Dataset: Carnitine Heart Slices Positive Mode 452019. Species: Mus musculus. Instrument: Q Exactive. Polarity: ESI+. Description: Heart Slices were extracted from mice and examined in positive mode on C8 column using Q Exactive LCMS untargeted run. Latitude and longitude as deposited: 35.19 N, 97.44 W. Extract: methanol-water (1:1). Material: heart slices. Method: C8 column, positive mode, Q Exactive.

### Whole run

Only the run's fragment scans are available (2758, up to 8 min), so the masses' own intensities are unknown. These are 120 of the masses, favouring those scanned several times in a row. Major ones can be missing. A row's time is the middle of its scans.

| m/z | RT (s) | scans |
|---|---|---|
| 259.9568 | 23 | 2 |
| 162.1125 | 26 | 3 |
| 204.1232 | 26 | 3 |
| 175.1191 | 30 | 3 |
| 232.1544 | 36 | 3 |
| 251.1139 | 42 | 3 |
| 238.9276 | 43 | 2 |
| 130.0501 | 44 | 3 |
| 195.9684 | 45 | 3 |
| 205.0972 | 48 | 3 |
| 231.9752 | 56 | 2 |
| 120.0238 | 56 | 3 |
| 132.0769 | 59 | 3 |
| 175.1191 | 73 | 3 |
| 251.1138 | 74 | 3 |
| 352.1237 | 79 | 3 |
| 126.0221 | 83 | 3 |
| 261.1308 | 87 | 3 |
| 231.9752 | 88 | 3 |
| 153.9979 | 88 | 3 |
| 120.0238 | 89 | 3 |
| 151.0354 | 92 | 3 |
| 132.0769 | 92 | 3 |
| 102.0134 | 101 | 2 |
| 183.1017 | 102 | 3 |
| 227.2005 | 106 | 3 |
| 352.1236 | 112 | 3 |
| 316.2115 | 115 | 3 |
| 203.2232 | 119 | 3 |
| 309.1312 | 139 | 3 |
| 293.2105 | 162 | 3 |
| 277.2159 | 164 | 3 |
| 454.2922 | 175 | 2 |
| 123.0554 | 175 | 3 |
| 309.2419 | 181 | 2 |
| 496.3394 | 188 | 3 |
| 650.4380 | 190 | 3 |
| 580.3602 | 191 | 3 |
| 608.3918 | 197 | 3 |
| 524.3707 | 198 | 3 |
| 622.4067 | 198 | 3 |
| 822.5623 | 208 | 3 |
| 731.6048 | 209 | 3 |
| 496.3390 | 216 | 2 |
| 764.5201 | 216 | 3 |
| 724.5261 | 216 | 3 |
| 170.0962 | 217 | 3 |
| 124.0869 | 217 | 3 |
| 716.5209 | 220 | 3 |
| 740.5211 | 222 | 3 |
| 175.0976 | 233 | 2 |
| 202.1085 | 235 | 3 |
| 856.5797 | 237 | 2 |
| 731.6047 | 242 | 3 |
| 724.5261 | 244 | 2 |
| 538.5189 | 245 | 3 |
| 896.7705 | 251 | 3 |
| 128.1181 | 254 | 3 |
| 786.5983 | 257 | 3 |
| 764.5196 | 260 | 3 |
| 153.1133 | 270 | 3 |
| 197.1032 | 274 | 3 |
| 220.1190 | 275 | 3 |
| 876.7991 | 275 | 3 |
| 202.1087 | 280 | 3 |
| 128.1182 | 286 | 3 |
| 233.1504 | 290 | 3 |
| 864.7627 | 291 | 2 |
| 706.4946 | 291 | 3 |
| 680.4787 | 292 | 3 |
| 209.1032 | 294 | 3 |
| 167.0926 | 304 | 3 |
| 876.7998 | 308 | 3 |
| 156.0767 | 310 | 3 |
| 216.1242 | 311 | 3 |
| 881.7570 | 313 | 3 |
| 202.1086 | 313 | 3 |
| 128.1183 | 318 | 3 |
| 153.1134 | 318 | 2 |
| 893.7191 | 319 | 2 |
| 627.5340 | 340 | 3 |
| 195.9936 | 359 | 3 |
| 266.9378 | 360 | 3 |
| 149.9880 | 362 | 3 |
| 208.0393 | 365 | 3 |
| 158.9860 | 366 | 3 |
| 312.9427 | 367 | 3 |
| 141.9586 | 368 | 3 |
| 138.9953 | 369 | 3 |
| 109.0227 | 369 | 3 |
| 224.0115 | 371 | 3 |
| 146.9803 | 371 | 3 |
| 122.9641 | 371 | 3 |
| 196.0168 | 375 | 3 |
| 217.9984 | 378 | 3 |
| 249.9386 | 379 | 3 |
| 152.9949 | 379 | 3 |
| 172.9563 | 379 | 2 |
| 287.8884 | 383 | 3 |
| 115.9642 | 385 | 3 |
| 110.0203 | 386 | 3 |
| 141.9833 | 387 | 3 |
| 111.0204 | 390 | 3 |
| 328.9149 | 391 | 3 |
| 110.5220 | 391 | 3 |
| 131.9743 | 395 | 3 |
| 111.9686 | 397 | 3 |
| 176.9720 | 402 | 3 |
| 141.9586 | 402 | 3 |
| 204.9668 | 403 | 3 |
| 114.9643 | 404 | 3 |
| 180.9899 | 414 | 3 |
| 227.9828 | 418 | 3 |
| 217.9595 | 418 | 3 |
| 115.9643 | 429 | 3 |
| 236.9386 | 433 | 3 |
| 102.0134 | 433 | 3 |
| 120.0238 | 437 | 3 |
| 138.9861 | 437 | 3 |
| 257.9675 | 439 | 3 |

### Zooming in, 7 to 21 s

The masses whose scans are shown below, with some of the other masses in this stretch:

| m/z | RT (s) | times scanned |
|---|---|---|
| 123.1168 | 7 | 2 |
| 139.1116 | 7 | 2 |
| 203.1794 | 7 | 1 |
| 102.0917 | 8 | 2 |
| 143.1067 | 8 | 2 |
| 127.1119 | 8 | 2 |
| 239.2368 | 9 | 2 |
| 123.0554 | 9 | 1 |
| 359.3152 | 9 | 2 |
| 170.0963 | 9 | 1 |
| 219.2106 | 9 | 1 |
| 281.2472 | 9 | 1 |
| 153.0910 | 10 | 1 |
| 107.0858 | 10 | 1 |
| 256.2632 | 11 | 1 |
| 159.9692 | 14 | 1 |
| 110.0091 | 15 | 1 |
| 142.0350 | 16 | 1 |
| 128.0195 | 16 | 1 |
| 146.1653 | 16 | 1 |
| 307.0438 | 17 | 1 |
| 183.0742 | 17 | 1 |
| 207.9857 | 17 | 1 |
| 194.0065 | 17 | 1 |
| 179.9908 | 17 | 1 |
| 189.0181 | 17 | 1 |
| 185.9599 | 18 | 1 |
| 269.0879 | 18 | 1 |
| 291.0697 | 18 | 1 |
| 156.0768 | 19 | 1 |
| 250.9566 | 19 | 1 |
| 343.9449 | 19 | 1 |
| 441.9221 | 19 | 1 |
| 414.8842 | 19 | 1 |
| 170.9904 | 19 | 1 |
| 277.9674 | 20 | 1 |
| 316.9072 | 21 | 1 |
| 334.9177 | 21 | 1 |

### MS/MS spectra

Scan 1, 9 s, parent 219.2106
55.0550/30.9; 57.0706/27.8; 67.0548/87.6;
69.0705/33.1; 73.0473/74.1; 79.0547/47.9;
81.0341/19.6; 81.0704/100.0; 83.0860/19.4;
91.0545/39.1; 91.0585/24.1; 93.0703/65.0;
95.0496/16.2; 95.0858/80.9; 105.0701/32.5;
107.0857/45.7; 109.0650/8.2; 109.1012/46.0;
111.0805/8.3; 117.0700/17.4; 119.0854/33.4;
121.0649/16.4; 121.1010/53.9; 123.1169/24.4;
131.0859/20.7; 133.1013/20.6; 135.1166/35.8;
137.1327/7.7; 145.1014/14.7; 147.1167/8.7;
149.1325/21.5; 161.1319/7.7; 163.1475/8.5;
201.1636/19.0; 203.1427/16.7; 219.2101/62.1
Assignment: Ion formula C16H27+; adduct and structure open.
Peak assignments:
55.0550 C4H7+
57.0706 C4H9+
67.0548 C5H7+
69.0705 C5H9+
79.0547 C6H7+
81.0704 C6H9+
83.0860 C6H11+
91.0545 C7H7+
93.0703 C7H9+
95.0858 C7H11+
105.0701 C8H9+
107.0857 C8H11+
109.1012 C8H13+
119.0854 C9H11+
121.1010 C9H13+
123.1169 C9H15+
133.1013 C10H13+
135.1166 C10H15+
137.1327 C10H17+
147.1167 C11H15+
149.1325 C11H17+
219.2101 C16H27+ (precursor)

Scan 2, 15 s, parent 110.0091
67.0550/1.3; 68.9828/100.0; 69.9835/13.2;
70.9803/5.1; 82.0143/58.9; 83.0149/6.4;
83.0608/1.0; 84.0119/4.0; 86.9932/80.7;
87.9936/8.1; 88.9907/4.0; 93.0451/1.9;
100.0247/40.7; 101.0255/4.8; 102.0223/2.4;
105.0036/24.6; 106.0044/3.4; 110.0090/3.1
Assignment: Likely magnesium adduct ion: MgC3H4NO2+.

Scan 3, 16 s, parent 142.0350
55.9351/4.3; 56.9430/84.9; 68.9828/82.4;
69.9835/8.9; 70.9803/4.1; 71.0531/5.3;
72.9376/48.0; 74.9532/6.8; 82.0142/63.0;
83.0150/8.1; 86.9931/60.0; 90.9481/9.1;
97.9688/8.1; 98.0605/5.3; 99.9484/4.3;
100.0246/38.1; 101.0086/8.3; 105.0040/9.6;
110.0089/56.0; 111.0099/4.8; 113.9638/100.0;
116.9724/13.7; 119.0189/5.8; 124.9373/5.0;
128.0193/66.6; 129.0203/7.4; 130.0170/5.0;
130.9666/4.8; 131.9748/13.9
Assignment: Reads as inorganic or metal-containing ion. This scan alone may not settle the call.

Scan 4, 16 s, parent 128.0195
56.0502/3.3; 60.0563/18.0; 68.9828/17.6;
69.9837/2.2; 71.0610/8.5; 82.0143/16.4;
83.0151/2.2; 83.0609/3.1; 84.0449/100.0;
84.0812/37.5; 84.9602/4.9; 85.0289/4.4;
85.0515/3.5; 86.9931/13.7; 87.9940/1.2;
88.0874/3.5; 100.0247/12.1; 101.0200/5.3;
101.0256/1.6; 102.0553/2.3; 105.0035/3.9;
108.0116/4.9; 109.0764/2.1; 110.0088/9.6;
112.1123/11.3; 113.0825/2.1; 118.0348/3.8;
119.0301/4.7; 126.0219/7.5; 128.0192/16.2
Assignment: Precursor loses CO to 100.0247, CH2O2 to 82.0143. No formula scored well. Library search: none.

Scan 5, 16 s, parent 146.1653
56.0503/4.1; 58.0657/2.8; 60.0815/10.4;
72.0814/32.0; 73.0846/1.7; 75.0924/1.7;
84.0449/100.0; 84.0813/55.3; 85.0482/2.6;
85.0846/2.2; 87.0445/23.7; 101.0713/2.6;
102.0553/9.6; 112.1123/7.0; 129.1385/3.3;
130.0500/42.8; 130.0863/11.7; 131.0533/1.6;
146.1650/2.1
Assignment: Ion formula C7H20N3+; adduct and structure open. Some main peaks are unassigned, so the spectrum may be mixed.

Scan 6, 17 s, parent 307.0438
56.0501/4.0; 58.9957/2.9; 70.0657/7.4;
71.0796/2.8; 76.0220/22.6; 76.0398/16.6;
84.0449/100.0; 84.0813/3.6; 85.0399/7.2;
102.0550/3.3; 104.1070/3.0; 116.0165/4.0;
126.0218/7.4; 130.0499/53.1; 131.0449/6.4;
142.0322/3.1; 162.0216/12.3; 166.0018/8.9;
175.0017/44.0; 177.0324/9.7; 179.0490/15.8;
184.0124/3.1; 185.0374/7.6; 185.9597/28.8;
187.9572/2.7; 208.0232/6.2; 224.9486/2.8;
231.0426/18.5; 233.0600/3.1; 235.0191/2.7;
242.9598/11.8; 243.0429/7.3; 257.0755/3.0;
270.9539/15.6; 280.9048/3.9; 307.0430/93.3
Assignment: [M+K]+ of C10H12N4O5, probably Inosine, O=c1nc[nH]c2c1ncn2C1OC(CO)C(O)C1O. Another ion of the same compound would help confirm this.
Peak assignments:
56.0501 C3H6N+
70.0657 C4H8N+
76.0398 C2H6NO2+
84.0449 C4H6NO+
85.0399 C3H5N2O+
130.0499 C5H8NO3+
131.0449 C4H7N2O3+
166.0018 C4H5KN3O2+
175.0017 C5H4KN4O+
177.0324 C8H10KO2+
307.0430 C10H12KN4O5+ (precursor)

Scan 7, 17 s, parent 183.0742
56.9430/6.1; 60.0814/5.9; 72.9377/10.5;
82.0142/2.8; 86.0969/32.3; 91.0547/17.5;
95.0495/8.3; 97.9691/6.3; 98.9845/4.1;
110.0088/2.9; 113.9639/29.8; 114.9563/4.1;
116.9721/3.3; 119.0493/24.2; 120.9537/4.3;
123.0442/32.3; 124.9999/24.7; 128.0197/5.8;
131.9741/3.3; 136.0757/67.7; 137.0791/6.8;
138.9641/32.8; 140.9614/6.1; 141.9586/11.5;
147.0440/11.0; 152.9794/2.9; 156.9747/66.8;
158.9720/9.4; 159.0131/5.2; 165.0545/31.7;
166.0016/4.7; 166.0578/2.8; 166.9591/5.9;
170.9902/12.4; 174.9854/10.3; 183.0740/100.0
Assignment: Reads as inorganic or metal-containing ion. This scan alone may not settle the call.

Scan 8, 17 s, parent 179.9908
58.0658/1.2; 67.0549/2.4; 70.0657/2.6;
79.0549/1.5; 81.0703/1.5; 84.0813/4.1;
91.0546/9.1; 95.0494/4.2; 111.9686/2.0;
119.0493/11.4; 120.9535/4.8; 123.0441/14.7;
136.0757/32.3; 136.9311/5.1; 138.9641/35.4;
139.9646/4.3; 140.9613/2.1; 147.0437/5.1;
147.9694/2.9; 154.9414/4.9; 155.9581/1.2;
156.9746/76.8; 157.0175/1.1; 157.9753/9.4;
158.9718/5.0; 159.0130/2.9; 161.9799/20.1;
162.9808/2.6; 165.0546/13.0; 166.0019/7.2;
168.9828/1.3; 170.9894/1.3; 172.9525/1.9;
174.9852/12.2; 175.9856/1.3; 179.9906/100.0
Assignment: Precursor loses H2O to 161.9799. No formula scored well. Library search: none.

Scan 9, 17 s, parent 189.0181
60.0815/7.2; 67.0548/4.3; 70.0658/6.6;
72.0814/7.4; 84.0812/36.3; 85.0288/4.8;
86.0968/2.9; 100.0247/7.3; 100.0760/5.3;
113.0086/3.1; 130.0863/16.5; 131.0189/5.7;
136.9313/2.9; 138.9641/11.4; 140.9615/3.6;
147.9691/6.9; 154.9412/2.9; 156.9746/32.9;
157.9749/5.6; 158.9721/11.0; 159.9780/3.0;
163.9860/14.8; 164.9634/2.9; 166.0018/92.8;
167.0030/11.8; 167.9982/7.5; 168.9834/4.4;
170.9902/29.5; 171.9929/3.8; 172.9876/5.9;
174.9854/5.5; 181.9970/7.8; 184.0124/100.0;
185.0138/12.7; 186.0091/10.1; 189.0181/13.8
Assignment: No formula scored well. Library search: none.

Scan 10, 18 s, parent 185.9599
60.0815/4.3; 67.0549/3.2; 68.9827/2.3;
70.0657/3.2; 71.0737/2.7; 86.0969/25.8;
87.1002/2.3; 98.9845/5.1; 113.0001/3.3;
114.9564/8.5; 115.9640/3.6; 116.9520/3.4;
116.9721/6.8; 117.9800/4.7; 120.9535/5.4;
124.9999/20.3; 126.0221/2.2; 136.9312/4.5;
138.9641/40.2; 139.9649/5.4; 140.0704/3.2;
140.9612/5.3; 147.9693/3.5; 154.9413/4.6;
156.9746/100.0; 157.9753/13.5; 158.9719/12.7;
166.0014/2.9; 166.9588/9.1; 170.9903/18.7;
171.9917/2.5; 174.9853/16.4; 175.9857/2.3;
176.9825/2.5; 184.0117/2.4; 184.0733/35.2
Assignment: Reads as inorganic or metal-containing ion.

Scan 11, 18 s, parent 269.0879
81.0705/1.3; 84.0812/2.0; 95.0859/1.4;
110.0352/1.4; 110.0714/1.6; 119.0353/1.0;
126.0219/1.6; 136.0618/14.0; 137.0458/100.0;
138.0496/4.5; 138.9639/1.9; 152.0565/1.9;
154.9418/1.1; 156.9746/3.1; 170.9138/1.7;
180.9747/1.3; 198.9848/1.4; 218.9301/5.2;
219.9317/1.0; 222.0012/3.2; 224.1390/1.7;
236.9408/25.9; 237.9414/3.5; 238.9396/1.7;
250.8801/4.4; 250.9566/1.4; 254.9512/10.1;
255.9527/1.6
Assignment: Appears at about the same time as scan 6, and the two masses fit one molecule, C10H12N4O5, as [M+K]+ there and [M+H]+ here. [M+H]+ of C10H12N4O5, probably Inosine, O=c1nc[nH]c2c1ncn2C1OC(CO)C(O)C1O. Likely class: Purine nucleosides.
Candidates for C10H12N4O5 [M+H]+, with the chance of each:
0.86 Inosine, O=c1nc[nH]c2c1ncn2C1OC(CO)C(O)C1O
0.14 none of these
Peak assignments:
136.0618 C4H10NO4+
137.0458 C5H5N4O+ (piece *n1cnc2c(=O)nc[nH]c21)

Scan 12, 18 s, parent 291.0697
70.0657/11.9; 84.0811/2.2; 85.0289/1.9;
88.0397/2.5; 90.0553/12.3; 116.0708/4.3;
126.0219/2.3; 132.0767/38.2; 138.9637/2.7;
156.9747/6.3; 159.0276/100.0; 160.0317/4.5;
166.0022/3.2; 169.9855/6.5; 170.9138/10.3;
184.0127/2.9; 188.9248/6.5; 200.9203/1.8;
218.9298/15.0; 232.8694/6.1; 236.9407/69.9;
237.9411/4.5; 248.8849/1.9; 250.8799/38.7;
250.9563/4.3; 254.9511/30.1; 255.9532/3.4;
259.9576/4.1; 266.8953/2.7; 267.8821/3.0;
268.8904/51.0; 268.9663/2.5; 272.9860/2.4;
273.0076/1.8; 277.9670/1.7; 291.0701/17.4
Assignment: Elutes with scan 6, and the two masses fit one molecule, C10H12N4O5, as [M+K]+ there and [M+Na]+ here. [M+Na]+ of C10H12N4O5, probably Inosine, O=c1nc[nH]c2c1ncn2C1OC(CO)C(O)C1O. Some main peaks are unassigned, so the spectrum may be mixed.

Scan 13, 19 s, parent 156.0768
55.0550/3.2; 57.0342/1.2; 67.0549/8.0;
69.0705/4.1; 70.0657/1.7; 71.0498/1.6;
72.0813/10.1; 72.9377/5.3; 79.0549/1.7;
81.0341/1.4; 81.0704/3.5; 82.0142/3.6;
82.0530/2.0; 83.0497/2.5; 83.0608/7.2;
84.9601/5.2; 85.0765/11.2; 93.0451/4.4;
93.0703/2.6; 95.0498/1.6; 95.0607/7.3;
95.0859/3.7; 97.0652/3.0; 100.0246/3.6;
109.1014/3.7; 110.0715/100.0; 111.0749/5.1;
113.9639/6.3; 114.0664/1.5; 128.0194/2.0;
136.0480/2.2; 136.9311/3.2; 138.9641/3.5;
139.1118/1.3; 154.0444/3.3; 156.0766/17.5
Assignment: [M+H]+ of C6H9N3O2, probably histidine, NC(Cc1c[nH]cn1)C(=O)O.
Candidates for C6H9N3O2 [M+H]+, with the chance of each:
0.76 histidine, NC(Cc1c[nH]cn1)C(=O)O
0.24 none of these
Peak assignments:
67.0549 C5H7+
69.0705 C5H9+
72.0813 C4H10N+
83.0608 C4H7N2+ (piece *Cc1c[nH]cn1)
85.0765 C4H9N2+
93.0451 C5H5N2+
95.0607 C5H7N2+
110.0715 C5H8N3+ histidine immonium
156.0766 C6H10N3O2+ (precursor)

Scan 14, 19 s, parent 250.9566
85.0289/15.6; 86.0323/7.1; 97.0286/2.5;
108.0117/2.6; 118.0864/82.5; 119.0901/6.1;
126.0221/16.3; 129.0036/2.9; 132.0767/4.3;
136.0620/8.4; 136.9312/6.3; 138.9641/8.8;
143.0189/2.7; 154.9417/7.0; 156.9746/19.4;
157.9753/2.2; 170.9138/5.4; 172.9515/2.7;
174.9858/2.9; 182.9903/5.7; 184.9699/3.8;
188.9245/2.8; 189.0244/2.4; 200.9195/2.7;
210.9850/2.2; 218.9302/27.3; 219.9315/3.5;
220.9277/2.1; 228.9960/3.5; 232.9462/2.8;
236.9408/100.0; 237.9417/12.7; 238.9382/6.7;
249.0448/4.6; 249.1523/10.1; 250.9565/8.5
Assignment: Precursor loses CH4O to 218.9302. No formula scored well. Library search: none.

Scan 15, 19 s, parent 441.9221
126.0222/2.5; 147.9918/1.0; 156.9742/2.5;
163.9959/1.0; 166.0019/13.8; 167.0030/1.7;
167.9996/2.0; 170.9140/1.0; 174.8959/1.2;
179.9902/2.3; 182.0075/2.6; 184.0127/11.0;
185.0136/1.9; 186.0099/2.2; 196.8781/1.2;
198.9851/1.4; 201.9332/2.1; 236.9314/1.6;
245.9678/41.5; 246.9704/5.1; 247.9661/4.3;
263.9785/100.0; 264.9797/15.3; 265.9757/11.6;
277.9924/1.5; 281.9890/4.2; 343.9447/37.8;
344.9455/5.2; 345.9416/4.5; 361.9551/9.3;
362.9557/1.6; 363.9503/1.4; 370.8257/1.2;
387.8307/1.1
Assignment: Reads as inorganic or metal-containing ion.

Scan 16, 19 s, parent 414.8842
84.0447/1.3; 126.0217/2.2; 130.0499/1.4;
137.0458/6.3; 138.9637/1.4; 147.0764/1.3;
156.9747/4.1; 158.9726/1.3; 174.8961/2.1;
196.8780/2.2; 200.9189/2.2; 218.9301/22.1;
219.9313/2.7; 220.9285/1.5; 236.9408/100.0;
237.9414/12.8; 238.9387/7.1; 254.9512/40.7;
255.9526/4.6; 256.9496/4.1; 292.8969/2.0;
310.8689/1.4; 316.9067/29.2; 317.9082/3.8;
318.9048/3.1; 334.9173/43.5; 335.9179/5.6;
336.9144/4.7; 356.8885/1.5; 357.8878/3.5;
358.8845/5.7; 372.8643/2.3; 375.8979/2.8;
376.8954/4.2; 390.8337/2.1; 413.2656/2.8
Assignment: Reads as inorganic or metal-containing ion.

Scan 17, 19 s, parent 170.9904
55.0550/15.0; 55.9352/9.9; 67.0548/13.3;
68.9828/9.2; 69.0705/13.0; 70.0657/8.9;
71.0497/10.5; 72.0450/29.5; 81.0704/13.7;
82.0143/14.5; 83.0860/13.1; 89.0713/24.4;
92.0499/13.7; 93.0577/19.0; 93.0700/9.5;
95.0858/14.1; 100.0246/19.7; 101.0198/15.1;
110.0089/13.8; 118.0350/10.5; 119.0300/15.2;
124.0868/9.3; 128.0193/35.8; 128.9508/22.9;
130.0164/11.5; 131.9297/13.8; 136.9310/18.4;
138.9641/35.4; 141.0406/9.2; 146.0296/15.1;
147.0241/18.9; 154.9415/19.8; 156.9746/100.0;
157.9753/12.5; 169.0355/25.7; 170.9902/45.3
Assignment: Precursor loses CH4O to 138.9641. No formula scored well. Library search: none.

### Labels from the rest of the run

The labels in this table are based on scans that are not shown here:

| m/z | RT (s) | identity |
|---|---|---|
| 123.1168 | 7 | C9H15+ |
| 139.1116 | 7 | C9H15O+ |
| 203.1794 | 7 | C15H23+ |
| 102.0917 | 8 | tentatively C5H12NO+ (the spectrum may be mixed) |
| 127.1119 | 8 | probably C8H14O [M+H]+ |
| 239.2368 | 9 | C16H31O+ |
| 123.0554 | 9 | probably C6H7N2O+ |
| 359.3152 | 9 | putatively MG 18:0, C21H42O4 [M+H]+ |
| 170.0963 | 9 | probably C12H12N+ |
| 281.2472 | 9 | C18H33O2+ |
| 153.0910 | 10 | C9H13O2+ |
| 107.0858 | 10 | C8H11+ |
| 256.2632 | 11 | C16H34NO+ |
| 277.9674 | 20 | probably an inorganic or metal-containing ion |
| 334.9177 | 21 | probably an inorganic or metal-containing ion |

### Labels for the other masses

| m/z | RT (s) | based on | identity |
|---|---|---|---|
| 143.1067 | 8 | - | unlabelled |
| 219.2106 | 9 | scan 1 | C16H27+ |
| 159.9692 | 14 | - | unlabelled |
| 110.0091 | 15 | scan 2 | probably a magnesium adduct ion |
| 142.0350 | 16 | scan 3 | probably an inorganic or metal-containing ion |
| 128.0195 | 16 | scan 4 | unlabelled |
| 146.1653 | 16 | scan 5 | probably C7H20N3+ (the spectrum may be mixed) |
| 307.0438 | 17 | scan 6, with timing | probably [M+K]+ of the molecule that gives 269.0879 (likely Inosine) |
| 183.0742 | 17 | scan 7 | probably an inorganic or metal-containing ion |
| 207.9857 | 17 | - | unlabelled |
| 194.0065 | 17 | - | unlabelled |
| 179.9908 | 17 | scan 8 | unlabelled |
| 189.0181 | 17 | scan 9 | unlabelled |
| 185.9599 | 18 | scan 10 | probably an inorganic or metal-containing ion |
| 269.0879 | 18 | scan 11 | likely Inosine, C10H12N4O5 [M+H]+ |
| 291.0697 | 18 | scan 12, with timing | probably [M+Na]+ of the molecule that gives 269.0879 (likely Inosine) |
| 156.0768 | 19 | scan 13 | likely histidine, C6H9N3O2 [M+H]+ |
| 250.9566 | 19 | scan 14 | unlabelled |
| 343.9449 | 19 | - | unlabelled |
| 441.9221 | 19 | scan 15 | probably an inorganic or metal-containing ion |
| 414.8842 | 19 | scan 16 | probably an inorganic or metal-containing ion |
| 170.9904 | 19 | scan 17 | unlabelled |
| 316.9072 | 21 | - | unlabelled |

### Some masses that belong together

- At 18 s, 3 masses probably come from one molecule, likely Inosine (C10H12N4O5): 269.0879 [M+H]+, 291.0697 [M+Na]+ and 307.0438 [M+K]+.